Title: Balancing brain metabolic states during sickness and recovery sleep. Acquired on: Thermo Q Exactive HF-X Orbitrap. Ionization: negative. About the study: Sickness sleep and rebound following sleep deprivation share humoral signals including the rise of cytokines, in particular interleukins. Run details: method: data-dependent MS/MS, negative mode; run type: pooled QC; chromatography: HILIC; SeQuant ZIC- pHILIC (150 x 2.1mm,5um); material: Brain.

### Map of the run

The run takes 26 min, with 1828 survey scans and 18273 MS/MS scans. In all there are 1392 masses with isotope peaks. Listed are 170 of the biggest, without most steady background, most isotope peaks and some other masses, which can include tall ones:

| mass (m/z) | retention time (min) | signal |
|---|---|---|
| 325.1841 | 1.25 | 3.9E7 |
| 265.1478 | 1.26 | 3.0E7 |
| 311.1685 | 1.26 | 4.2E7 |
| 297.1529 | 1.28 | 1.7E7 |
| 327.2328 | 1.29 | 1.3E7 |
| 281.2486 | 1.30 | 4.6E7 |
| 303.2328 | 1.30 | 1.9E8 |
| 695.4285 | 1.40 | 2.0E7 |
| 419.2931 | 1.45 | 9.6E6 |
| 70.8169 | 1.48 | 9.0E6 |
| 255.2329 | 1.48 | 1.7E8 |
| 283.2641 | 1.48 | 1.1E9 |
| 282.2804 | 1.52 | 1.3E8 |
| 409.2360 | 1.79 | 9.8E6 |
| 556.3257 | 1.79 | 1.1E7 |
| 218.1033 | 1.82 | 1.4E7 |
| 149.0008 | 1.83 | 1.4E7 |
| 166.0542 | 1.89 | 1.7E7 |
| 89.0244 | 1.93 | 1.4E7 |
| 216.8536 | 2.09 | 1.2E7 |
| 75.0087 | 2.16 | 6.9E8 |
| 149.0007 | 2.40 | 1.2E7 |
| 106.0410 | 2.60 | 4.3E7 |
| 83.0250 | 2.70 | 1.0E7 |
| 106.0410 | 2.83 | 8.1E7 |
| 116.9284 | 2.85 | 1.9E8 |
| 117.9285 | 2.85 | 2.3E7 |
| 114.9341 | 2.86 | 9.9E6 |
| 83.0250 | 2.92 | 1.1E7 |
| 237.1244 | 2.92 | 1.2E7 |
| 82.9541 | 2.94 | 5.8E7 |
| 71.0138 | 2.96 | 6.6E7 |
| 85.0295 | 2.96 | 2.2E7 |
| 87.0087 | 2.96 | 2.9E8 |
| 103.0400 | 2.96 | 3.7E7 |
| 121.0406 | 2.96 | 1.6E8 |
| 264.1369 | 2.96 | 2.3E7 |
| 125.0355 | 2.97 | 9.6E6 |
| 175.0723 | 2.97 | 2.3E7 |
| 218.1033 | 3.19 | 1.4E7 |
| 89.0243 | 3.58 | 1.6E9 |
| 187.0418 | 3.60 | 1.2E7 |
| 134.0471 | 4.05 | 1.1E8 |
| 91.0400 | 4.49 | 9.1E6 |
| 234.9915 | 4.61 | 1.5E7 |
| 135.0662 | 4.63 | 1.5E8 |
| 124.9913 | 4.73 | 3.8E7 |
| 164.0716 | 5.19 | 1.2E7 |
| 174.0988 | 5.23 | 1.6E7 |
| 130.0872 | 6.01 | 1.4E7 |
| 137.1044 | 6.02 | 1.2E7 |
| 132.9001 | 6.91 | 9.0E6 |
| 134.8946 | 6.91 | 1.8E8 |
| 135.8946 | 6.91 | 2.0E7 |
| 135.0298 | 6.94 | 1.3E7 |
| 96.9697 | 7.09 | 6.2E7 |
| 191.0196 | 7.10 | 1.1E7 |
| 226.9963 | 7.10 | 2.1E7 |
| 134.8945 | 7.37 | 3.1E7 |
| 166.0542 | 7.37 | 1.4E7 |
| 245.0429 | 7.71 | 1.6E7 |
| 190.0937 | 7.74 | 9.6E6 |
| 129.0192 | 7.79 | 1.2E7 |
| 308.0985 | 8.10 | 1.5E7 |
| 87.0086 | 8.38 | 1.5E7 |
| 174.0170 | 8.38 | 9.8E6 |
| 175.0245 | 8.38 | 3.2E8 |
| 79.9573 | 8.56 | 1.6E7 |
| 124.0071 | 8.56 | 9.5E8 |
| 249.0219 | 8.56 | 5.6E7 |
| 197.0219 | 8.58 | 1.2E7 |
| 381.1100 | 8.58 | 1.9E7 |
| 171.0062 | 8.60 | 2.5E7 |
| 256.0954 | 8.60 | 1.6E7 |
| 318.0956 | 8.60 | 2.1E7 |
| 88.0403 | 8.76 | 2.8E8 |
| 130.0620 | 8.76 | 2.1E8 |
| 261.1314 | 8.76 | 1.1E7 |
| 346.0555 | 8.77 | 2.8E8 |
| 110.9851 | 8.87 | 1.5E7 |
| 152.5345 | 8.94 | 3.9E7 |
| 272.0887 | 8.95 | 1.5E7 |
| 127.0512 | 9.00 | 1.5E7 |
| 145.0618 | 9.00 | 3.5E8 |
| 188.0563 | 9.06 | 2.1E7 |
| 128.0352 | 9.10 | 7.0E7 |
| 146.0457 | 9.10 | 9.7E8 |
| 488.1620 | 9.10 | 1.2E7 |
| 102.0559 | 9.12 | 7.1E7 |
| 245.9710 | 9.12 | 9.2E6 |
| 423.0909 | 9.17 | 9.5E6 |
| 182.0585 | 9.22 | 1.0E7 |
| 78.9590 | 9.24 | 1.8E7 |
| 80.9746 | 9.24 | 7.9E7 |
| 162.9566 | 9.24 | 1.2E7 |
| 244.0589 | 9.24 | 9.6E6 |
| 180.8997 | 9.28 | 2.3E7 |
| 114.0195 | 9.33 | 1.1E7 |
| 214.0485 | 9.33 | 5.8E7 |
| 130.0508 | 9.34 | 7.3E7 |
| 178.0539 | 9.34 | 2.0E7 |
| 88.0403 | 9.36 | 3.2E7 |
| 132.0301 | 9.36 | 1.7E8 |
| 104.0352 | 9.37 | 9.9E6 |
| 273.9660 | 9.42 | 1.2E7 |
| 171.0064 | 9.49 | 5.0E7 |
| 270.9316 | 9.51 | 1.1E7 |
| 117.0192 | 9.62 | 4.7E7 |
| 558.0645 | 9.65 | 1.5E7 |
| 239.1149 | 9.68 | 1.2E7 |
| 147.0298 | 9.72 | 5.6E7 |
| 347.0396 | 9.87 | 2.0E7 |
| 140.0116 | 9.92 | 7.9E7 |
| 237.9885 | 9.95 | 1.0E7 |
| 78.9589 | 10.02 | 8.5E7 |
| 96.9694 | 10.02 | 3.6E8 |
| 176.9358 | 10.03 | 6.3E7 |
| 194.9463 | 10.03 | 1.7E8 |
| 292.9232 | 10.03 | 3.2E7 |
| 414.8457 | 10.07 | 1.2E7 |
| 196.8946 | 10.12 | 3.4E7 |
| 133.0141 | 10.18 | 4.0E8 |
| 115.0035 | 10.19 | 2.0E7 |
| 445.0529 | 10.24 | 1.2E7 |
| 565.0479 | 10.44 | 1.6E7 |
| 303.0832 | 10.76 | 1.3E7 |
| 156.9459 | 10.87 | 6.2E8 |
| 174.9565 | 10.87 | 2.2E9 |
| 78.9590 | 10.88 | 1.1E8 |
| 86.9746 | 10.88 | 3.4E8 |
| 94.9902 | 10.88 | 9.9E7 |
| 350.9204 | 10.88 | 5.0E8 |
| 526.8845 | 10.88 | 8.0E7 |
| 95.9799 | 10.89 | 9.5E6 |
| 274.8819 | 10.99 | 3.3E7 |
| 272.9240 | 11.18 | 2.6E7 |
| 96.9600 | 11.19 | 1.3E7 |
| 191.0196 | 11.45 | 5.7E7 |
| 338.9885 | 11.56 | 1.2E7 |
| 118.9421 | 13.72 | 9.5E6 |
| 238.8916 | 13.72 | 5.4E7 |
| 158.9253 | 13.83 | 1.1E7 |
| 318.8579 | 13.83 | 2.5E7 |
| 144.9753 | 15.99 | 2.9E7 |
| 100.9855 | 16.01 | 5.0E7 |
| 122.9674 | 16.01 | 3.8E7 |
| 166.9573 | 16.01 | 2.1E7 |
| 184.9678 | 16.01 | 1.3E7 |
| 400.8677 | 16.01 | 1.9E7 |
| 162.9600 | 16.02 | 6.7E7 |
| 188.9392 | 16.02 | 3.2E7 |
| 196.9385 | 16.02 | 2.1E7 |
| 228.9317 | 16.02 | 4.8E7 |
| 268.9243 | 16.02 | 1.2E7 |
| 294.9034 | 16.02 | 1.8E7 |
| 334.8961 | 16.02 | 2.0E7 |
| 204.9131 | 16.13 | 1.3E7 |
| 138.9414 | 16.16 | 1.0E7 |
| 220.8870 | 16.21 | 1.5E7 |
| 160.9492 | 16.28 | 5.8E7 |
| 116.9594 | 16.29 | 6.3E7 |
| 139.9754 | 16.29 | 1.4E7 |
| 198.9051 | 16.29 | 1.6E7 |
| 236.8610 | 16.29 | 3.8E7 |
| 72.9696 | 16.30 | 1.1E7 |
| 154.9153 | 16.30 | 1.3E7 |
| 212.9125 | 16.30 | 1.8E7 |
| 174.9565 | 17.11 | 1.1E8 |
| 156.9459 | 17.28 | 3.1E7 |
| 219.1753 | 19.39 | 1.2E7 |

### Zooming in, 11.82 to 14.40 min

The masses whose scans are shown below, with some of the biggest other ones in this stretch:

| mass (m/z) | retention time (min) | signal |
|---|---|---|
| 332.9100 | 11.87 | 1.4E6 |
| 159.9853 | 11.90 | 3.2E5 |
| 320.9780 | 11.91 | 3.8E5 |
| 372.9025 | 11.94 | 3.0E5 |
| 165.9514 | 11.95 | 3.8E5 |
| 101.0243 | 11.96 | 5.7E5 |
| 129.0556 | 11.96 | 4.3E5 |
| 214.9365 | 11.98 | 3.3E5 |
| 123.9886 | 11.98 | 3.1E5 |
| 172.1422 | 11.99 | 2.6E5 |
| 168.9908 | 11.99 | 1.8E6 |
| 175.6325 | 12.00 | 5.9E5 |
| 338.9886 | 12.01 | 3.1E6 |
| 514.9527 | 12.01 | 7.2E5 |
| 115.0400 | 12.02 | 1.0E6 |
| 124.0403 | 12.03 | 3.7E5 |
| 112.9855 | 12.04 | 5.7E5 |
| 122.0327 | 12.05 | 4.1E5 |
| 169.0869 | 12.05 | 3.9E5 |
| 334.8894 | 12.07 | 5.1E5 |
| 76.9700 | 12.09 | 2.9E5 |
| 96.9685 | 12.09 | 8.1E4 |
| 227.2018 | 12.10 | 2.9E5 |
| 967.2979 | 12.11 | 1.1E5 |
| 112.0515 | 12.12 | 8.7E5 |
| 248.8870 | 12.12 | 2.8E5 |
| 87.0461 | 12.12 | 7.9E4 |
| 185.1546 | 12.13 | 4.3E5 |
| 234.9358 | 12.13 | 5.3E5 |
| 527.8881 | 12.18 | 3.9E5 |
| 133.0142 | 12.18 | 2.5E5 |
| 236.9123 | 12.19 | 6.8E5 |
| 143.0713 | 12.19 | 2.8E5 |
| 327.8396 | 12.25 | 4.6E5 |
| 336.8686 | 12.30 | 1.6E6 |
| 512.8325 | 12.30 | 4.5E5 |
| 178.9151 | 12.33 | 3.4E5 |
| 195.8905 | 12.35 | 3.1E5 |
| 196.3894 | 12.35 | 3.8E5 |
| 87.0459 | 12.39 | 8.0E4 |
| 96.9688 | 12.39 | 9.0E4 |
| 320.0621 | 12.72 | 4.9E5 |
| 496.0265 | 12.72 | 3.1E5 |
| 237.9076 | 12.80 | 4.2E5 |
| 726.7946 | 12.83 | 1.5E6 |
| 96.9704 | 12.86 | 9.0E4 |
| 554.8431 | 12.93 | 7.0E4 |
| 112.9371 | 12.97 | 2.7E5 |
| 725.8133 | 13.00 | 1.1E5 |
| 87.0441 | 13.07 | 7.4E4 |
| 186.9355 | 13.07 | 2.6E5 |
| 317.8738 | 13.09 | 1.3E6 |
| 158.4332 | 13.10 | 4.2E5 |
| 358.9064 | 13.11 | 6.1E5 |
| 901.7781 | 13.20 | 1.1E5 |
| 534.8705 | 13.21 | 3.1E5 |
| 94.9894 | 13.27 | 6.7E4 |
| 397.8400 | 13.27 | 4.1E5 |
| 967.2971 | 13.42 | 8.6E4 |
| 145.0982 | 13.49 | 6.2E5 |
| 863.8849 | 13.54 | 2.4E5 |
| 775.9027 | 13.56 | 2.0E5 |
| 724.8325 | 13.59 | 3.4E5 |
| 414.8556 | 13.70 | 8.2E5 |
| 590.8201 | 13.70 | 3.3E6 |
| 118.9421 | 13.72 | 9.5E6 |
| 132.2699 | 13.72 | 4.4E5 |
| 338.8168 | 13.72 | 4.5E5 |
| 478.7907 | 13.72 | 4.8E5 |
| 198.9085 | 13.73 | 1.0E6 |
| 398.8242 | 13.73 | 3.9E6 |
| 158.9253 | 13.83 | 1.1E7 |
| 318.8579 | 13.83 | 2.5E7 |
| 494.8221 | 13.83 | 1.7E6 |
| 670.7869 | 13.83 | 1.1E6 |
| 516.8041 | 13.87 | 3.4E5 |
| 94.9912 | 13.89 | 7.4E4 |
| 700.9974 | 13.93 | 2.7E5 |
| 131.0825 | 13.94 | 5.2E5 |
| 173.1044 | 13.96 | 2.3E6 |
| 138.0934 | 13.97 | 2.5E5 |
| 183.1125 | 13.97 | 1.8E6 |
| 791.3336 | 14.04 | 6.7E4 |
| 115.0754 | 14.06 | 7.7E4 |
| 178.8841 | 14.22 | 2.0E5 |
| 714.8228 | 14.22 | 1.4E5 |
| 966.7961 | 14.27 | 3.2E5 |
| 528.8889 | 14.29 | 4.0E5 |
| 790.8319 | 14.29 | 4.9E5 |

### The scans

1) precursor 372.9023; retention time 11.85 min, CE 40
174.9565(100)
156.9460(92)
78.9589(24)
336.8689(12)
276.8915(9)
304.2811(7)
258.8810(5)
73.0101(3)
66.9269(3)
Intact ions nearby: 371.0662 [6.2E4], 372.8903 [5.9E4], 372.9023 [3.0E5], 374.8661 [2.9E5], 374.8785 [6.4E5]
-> Reads as inorganic or metal-containing ion. (p = 0.80)

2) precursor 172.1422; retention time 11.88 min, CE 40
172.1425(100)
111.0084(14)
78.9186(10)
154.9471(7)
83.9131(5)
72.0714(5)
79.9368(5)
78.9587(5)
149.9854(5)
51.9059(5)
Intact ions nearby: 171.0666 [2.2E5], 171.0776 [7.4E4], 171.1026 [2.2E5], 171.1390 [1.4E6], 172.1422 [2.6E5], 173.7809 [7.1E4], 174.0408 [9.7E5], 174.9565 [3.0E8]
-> Ion formula C10H19O2-; adduct and structure open. The selected precursor is its M+1 isotope peak.

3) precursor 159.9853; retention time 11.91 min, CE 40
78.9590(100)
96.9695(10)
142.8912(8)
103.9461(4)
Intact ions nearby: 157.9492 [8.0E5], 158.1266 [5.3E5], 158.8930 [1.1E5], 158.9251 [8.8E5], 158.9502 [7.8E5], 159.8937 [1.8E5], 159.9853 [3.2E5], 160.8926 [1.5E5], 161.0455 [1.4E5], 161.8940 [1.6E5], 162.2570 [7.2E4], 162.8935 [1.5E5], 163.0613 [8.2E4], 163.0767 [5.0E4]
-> Reads as inorganic or metal-containing ion. (p = 0.65)

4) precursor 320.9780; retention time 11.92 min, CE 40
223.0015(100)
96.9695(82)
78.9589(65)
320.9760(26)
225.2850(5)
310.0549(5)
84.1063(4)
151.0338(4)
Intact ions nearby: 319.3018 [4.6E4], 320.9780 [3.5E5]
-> Best ion formula, uncertain: C6H11O11P2-. (p = 0.84).
Assigned peaks:
320.9760: C6H11O11P2- precursor
223.0015: C6H8O7P-
96.9695: H2O4P-
78.9589: O3P-

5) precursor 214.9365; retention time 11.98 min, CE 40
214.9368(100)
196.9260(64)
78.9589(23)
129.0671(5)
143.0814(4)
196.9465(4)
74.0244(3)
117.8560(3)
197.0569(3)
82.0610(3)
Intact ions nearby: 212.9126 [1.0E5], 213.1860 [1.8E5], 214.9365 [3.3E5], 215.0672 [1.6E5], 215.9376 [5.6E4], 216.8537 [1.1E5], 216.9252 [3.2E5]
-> Reads as inorganic or metal-containing ion. (p = 0.80)

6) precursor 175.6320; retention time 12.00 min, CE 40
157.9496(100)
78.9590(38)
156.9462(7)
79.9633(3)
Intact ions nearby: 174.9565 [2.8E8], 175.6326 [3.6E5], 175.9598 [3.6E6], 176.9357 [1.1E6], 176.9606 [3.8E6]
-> Reads as inorganic or metal-containing ion. (p = 0.80) The spectrum may be mixed.

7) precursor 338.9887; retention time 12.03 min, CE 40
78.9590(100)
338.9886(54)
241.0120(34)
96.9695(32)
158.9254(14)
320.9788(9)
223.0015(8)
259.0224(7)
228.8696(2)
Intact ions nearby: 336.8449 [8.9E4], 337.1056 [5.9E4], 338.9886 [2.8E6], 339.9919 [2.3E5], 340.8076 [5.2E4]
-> Level 3: related to the [M-H]- ion of Inositol 1,3,4-trisphosphate, O=P(O)(O)OC1C(O)C(O)C(OP(=O)(O)O)C(OP(=O)(O)O)C1O, with -HO3P (-79.9663 Da). Ion C6H13O12P2-, neutral C6H14O12P2. Suggests phosphate removed. Treat the relationship as a lead only.
Assigned peaks:
338.9886: C6H13O12P2- precursor
320.9788: C6H11O11P2-
241.0120: C6H10O8P-
96.9695: H2O4P-
78.9590: O3P-

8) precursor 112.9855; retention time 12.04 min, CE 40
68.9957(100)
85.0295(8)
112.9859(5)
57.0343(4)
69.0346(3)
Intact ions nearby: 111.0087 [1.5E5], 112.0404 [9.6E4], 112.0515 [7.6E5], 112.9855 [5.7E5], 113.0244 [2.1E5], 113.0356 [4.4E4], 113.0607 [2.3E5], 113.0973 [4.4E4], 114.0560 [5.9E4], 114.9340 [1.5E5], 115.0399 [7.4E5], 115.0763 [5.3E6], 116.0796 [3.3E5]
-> Likely Trifluoroacetic acid, O=C(O)C(F)(F)F (C2HF3O2, [M-H]-). (p = 0.82) Likely class: Carboxylic acids and derivatives. The spectrum may be mixed.
Structure candidates for C2HF3O2 [M-H]-, most likely first:
Trifluoroacetic acid, O=C(O)C(F)(F)F, p=0.82
not listed, p=0.18
Assigned peaks:
112.9859: C2F3O2- precursor
68.9957: CF3-

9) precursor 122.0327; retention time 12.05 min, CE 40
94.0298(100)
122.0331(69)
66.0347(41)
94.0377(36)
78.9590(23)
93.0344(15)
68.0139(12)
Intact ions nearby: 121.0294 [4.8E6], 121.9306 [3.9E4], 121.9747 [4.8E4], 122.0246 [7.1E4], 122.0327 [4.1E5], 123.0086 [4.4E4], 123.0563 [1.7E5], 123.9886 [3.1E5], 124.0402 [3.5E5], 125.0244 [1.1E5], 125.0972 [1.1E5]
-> Neutral losses: CO to 94.0377. No confident formula. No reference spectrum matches.

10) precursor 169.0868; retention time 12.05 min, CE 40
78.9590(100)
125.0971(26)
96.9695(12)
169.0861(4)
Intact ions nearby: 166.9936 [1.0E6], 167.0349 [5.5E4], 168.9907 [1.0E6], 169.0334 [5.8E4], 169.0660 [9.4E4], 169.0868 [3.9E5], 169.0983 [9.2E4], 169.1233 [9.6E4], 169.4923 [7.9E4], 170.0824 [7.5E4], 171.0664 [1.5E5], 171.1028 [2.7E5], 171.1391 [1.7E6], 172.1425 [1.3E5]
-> Best ion formula, uncertain: C9H13O3-. Some main peaks are unassigned, so the spectrum may be mixed. The spectrum may be mixed.

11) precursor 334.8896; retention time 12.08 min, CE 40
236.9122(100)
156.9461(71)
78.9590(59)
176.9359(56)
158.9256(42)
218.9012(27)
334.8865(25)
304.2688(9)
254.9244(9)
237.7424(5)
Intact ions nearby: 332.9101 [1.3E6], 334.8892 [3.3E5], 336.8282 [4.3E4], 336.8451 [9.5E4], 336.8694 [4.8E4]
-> Reads as inorganic or metal-containing ion. (p = 0.80)

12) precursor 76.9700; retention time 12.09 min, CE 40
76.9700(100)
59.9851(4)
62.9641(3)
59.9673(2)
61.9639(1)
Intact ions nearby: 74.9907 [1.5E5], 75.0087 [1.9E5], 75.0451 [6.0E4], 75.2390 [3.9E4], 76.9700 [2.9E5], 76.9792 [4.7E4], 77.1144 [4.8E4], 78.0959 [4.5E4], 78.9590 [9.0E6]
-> Reads as inorganic or metal-containing ion. (p = 0.80)

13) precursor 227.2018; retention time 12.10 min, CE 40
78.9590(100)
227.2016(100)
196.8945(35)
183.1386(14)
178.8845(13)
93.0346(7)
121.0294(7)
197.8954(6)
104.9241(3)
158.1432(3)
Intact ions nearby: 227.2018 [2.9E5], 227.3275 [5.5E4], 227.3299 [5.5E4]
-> Best ion formula, uncertain: C14H27O2-. Some main peaks are unassigned, so the spectrum may be mixed.

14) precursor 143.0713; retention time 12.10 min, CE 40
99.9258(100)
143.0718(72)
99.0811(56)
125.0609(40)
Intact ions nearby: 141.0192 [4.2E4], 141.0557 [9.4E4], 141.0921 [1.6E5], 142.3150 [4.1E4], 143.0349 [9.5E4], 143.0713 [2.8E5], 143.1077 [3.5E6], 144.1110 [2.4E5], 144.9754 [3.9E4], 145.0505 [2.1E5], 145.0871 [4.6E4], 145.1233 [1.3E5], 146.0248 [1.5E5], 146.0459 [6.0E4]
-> Ion formula C7H11O3-; adduct and structure open. The spectrum may be mixed.

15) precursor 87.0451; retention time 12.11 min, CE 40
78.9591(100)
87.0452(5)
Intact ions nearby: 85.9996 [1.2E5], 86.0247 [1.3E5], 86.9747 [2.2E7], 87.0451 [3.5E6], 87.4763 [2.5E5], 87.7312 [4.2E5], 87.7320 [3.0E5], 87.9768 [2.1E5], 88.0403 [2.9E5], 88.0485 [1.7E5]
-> Best ion formula, uncertain: C4H7O2-. Some main peaks are unassigned, so the spectrum may be mixed. The spectrum may be mixed.

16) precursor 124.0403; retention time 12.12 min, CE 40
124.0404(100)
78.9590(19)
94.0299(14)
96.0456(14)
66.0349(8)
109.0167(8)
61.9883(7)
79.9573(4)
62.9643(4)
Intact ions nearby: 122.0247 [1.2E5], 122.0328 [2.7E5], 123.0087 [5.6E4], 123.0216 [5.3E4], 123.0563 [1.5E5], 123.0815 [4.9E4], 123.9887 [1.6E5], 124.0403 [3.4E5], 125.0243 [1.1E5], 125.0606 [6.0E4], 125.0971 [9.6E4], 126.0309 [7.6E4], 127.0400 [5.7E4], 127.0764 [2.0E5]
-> Ion formula C6H6NO2-; adduct and structure open. (p = 1.00).
Assigned peaks:
124.0404: C6H6NO2- precursor
109.0167: C5H3NO2-•
96.0456: C5H6NO-
94.0299: C5H4NO-
66.0349: C4H4N-

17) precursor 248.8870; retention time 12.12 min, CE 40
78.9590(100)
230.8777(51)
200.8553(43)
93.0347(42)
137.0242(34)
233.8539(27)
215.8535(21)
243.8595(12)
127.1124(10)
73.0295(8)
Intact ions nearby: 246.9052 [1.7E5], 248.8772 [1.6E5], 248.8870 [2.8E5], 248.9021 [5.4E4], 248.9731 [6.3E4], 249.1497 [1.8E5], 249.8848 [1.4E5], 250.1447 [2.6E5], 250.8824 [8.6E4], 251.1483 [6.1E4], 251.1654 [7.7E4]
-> Reads as inorganic or metal-containing ion. (p = 0.80) The spectrum may be mixed.

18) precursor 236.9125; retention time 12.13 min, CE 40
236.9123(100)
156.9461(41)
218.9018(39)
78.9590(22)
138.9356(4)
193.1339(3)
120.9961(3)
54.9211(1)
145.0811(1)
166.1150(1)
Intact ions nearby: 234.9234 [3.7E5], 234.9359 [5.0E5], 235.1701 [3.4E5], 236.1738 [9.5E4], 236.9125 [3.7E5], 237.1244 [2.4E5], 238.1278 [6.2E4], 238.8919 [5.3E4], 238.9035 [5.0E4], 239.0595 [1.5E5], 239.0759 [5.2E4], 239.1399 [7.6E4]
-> Reads as inorganic or metal-containing ion. (p = 0.80)

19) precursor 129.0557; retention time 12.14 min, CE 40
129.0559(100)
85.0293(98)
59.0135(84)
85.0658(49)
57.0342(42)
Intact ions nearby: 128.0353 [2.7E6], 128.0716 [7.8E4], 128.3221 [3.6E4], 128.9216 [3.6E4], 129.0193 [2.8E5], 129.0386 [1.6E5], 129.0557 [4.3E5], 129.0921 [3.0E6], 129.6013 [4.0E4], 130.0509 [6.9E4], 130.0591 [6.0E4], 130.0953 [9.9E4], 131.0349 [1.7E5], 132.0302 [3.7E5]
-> Ion formula C6H9O3-; adduct and structure open. (p = 1.00).
Assigned peaks:
129.0559: C6H9O3- precursor
85.0658: C5H9O-
85.0293: C4H5O2-
59.0135: C2H3O2-
57.0342: C3H5O-

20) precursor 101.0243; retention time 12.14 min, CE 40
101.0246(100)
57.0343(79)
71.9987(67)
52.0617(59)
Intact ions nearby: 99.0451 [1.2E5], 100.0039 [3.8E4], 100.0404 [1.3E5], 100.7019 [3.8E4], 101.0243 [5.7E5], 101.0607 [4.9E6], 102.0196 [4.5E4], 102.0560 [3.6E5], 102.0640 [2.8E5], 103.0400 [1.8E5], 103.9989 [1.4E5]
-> Ion formula C4H5O3-; adduct and structure open. The spectrum may be mixed.

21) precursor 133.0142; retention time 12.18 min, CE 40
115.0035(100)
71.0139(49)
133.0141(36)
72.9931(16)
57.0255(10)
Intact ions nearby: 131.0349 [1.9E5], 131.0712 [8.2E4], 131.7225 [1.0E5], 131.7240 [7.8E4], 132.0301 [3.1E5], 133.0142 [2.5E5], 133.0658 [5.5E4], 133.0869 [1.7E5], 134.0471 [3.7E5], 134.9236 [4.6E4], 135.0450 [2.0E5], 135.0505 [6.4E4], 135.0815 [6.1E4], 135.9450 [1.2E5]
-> Ion formula C4H5O5-; adduct and structure open. (p = 1.00).
Assigned peaks:
133.0141: C4H5O5- precursor
115.0035: C4H3O4-
72.9931: C2HO3-
71.0139: C3H3O2-

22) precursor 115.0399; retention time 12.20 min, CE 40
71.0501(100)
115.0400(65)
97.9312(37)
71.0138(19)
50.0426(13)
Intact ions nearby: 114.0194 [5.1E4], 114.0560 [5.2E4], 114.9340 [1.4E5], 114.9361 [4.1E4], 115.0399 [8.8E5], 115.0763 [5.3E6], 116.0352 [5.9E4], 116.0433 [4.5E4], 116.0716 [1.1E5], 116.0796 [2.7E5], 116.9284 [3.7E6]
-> Ion C5H7O3-, likely [M-H]- of C5H8O3; structure open. (p = 0.98).
Structure candidates for C5H8O3 [M-H]-, most likely first:
Levulinic acid, CC(=O)CCC(=O)O, p=0.37
3-Oxopentanoic acid, CCC(=O)CC(=O)O, p=0.05
2-Methylacetoacetic acid, CC(=O)C(C)C(=O)O, p=0.04
not listed, p=0.54
Assigned peaks:
115.0400: C5H7O3- precursor
71.0501: C4H7O-
71.0138: C3H3O2-

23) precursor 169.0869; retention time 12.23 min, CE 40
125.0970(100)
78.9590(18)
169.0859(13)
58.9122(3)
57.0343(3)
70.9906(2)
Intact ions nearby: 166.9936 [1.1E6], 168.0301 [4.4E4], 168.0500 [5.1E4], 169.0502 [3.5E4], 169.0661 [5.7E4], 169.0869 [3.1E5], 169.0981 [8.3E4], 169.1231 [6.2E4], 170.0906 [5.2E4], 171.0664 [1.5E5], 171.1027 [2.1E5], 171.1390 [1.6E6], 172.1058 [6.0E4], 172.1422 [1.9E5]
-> Ion C9H13O3-, likely [M-H]- of C9H14O3; structure open. (p = 0.93).
Assigned peaks:
169.0859: C9H13O3- precursor
125.0970: C8H13O-

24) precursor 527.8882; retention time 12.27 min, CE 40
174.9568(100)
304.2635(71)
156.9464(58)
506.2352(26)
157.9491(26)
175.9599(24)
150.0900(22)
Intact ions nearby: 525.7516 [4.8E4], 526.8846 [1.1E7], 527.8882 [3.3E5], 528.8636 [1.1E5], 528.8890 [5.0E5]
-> Reads as inorganic or metal-containing ion. (p = 0.80)

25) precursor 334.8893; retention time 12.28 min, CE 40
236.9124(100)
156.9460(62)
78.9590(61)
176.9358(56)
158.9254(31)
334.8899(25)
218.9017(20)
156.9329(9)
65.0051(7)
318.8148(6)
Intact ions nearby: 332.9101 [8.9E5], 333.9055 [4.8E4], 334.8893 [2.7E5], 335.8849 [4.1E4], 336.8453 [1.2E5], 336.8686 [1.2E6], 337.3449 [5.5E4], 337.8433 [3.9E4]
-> Reads as inorganic or metal-containing ion. (p = 0.80)

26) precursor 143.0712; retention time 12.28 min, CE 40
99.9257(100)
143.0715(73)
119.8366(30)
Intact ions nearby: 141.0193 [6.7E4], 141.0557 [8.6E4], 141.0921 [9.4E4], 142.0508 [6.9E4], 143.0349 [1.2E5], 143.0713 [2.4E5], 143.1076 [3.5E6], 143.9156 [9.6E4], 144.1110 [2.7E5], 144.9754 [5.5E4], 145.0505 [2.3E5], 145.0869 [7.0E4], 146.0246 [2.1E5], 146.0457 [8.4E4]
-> Ion formula C7H11O3-; adduct and structure open. A better scan would help confirm this. The spectrum may be mixed.

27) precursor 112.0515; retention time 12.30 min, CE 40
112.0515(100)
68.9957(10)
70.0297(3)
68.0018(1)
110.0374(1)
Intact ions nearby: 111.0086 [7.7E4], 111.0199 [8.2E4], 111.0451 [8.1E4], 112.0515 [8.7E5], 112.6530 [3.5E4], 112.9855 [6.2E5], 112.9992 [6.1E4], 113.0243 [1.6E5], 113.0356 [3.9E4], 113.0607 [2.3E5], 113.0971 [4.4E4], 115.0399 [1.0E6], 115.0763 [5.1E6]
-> Ion formula C4H6N3O-; adduct and structure open.

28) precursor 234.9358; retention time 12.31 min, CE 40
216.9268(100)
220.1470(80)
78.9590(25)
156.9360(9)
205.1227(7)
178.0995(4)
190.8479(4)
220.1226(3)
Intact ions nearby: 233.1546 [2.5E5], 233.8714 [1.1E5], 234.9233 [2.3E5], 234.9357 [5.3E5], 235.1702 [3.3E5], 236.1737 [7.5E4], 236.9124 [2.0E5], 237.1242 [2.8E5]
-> Reads as inorganic or metal-containing ion. (p = 0.80) The spectrum may be mixed.

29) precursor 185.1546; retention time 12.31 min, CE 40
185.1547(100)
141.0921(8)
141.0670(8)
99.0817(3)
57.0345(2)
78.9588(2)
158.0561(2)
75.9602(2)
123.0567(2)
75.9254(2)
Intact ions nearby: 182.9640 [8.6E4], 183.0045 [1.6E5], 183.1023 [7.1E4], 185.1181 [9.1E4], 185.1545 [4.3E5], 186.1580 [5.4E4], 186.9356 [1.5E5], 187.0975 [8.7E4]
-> Ion formula C11H21O2-; adduct and structure open.

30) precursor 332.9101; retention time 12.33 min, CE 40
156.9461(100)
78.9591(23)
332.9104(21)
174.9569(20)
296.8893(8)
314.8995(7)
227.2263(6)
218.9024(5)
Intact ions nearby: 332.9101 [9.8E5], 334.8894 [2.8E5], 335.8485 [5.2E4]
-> Reads as inorganic or metal-containing ion. (p = 0.80)

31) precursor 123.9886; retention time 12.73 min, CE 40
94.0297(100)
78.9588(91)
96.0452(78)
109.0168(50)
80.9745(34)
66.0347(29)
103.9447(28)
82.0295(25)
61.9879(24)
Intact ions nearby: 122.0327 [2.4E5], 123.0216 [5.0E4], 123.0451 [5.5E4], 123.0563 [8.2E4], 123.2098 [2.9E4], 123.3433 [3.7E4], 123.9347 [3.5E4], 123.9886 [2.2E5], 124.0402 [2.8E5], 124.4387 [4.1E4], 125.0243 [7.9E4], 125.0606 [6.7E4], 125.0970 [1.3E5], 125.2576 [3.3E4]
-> No confident formula. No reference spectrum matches. The spectrum may be mixed.

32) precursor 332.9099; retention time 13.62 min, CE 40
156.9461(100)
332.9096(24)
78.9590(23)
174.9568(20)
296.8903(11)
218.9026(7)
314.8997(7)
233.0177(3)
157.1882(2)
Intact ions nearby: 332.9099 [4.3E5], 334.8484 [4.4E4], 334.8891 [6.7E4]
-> Reads as inorganic or metal-containing ion. (p = 0.80)

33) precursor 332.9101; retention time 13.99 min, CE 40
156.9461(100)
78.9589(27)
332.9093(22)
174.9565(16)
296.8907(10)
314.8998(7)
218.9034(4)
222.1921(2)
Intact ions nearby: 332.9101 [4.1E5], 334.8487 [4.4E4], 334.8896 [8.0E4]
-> Reads as inorganic or metal-containing ion. (p = 0.80)

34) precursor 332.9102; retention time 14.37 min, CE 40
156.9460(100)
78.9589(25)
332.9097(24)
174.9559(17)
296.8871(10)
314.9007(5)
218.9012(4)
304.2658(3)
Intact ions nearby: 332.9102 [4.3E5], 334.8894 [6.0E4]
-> Reads as inorganic or metal-containing ion. (p = 0.80)

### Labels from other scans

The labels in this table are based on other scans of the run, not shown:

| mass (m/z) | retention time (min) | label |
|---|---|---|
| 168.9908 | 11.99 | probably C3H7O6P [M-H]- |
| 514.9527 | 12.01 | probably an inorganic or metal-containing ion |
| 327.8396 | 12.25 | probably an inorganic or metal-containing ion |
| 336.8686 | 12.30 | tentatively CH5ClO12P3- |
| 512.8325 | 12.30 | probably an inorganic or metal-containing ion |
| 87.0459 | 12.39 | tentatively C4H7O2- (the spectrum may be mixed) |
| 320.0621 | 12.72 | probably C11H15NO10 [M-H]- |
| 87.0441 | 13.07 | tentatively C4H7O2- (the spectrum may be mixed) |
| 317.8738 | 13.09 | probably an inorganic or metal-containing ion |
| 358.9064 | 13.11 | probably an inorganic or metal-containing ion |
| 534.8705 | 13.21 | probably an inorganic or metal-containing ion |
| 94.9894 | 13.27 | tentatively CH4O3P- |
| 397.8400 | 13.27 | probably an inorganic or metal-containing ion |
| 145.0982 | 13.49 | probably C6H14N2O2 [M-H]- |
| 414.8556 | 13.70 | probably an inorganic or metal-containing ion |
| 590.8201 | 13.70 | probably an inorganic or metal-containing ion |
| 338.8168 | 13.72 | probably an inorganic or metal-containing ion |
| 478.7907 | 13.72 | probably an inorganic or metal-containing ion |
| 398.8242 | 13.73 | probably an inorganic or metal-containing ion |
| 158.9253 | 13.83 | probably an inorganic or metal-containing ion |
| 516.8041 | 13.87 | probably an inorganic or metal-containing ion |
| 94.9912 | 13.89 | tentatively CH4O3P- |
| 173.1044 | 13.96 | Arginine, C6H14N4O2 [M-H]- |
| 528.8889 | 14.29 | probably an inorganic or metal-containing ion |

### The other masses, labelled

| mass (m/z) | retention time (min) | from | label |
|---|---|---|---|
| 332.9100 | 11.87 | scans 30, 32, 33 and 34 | probably an inorganic or metal-containing ion |
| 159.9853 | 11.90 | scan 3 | probably an inorganic or metal-containing ion |
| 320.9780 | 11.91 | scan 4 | tentatively C6H11O11P2- |
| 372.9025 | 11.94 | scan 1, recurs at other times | probably an inorganic or metal-containing ion (perhaps background, or a peak's tail) |
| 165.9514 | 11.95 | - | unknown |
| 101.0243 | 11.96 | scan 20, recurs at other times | probably C4H5O3- (the spectrum may be mixed) (perhaps background, or a peak's tail) |
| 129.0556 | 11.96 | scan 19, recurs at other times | C6H9O3- (perhaps background, or a peak's tail) |
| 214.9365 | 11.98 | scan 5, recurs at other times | probably an inorganic or metal-containing ion (perhaps background, or a peak's tail) |
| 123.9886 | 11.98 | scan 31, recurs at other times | unknown (perhaps background, or a peak's tail) |
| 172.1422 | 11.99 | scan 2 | perhaps an isotope peak of C10H19O2- |
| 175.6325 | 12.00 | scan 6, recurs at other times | probably an inorganic or metal-containing ion (perhaps background, or a peak's tail) |
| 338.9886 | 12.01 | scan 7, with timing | probably [2M-H]- of the molecule that gives 168.9908 (C3H7O6P) |
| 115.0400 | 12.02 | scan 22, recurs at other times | probably C5H8O3 [M-H]- (perhaps background, or a peak's tail) |
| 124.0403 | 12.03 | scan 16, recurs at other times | C6H6NO2- (perhaps background, or a peak's tail) |
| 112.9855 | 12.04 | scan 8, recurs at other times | likely Trifluoroacetic acid, C2HF3O2 [M-H]- (the spectrum may be mixed), usually a lab contaminant (perhaps background, or a peak's tail) |
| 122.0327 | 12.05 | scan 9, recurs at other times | unknown (perhaps background, or a peak's tail) |
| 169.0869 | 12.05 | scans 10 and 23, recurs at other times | probably C9H14O3 [M-H]- (perhaps background, or a peak's tail) |
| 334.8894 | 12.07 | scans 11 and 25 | probably an inorganic or metal-containing ion |
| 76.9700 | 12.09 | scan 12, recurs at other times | probably an inorganic or metal-containing ion (perhaps background, or a peak's tail) |
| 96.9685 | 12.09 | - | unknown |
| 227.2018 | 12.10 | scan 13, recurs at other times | tentatively C14H27O2- (the spectrum may be mixed) (perhaps background, or a peak's tail) |
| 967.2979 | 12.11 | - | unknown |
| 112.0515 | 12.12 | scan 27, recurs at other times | probably C4H6N3O- (perhaps background, or a peak's tail) |
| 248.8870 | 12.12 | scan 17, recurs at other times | probably an inorganic or metal-containing ion (perhaps background, or a peak's tail) |
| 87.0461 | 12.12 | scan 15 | tentatively C4H7O2- (the spectrum may be mixed) |
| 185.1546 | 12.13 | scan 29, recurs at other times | probably C11H21O2- (perhaps background, or a peak's tail) |
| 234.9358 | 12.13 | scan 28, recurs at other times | probably an inorganic or metal-containing ion (perhaps background, or a peak's tail) |
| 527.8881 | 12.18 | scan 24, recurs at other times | probably an inorganic or metal-containing ion (perhaps background, or a peak's tail) |
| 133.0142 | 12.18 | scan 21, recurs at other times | C4H5O5- (perhaps background, or a peak's tail) |
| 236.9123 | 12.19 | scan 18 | probably an inorganic or metal-containing ion |
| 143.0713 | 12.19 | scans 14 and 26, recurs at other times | probably C7H11O3- (the spectrum may be mixed) (perhaps background, or a peak's tail) |
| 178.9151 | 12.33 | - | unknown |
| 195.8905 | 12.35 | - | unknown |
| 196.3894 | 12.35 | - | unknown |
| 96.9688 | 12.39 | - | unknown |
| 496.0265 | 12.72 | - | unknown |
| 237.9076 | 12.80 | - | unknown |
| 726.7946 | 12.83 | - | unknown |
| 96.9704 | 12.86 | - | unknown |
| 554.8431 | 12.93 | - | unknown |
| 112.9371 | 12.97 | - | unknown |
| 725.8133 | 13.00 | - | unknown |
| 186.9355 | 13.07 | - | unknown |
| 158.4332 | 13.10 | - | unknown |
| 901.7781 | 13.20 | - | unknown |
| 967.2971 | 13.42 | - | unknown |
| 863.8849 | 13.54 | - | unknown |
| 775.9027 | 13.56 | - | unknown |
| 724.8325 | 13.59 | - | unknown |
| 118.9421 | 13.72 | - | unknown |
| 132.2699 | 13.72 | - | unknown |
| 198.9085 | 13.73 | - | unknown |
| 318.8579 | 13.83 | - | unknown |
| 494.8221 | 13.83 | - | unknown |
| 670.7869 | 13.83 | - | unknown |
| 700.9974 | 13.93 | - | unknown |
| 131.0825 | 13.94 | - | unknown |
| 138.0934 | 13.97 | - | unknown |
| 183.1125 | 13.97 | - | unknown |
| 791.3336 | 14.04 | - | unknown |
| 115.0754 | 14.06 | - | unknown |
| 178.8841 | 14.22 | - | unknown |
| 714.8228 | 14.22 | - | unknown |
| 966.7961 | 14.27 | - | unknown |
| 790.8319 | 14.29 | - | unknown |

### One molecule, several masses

- At 11.99 min, 2 masses probably come from one molecule, C3H7O6P: 168.9908 [M-H]- and 338.9886 [2M-H]-.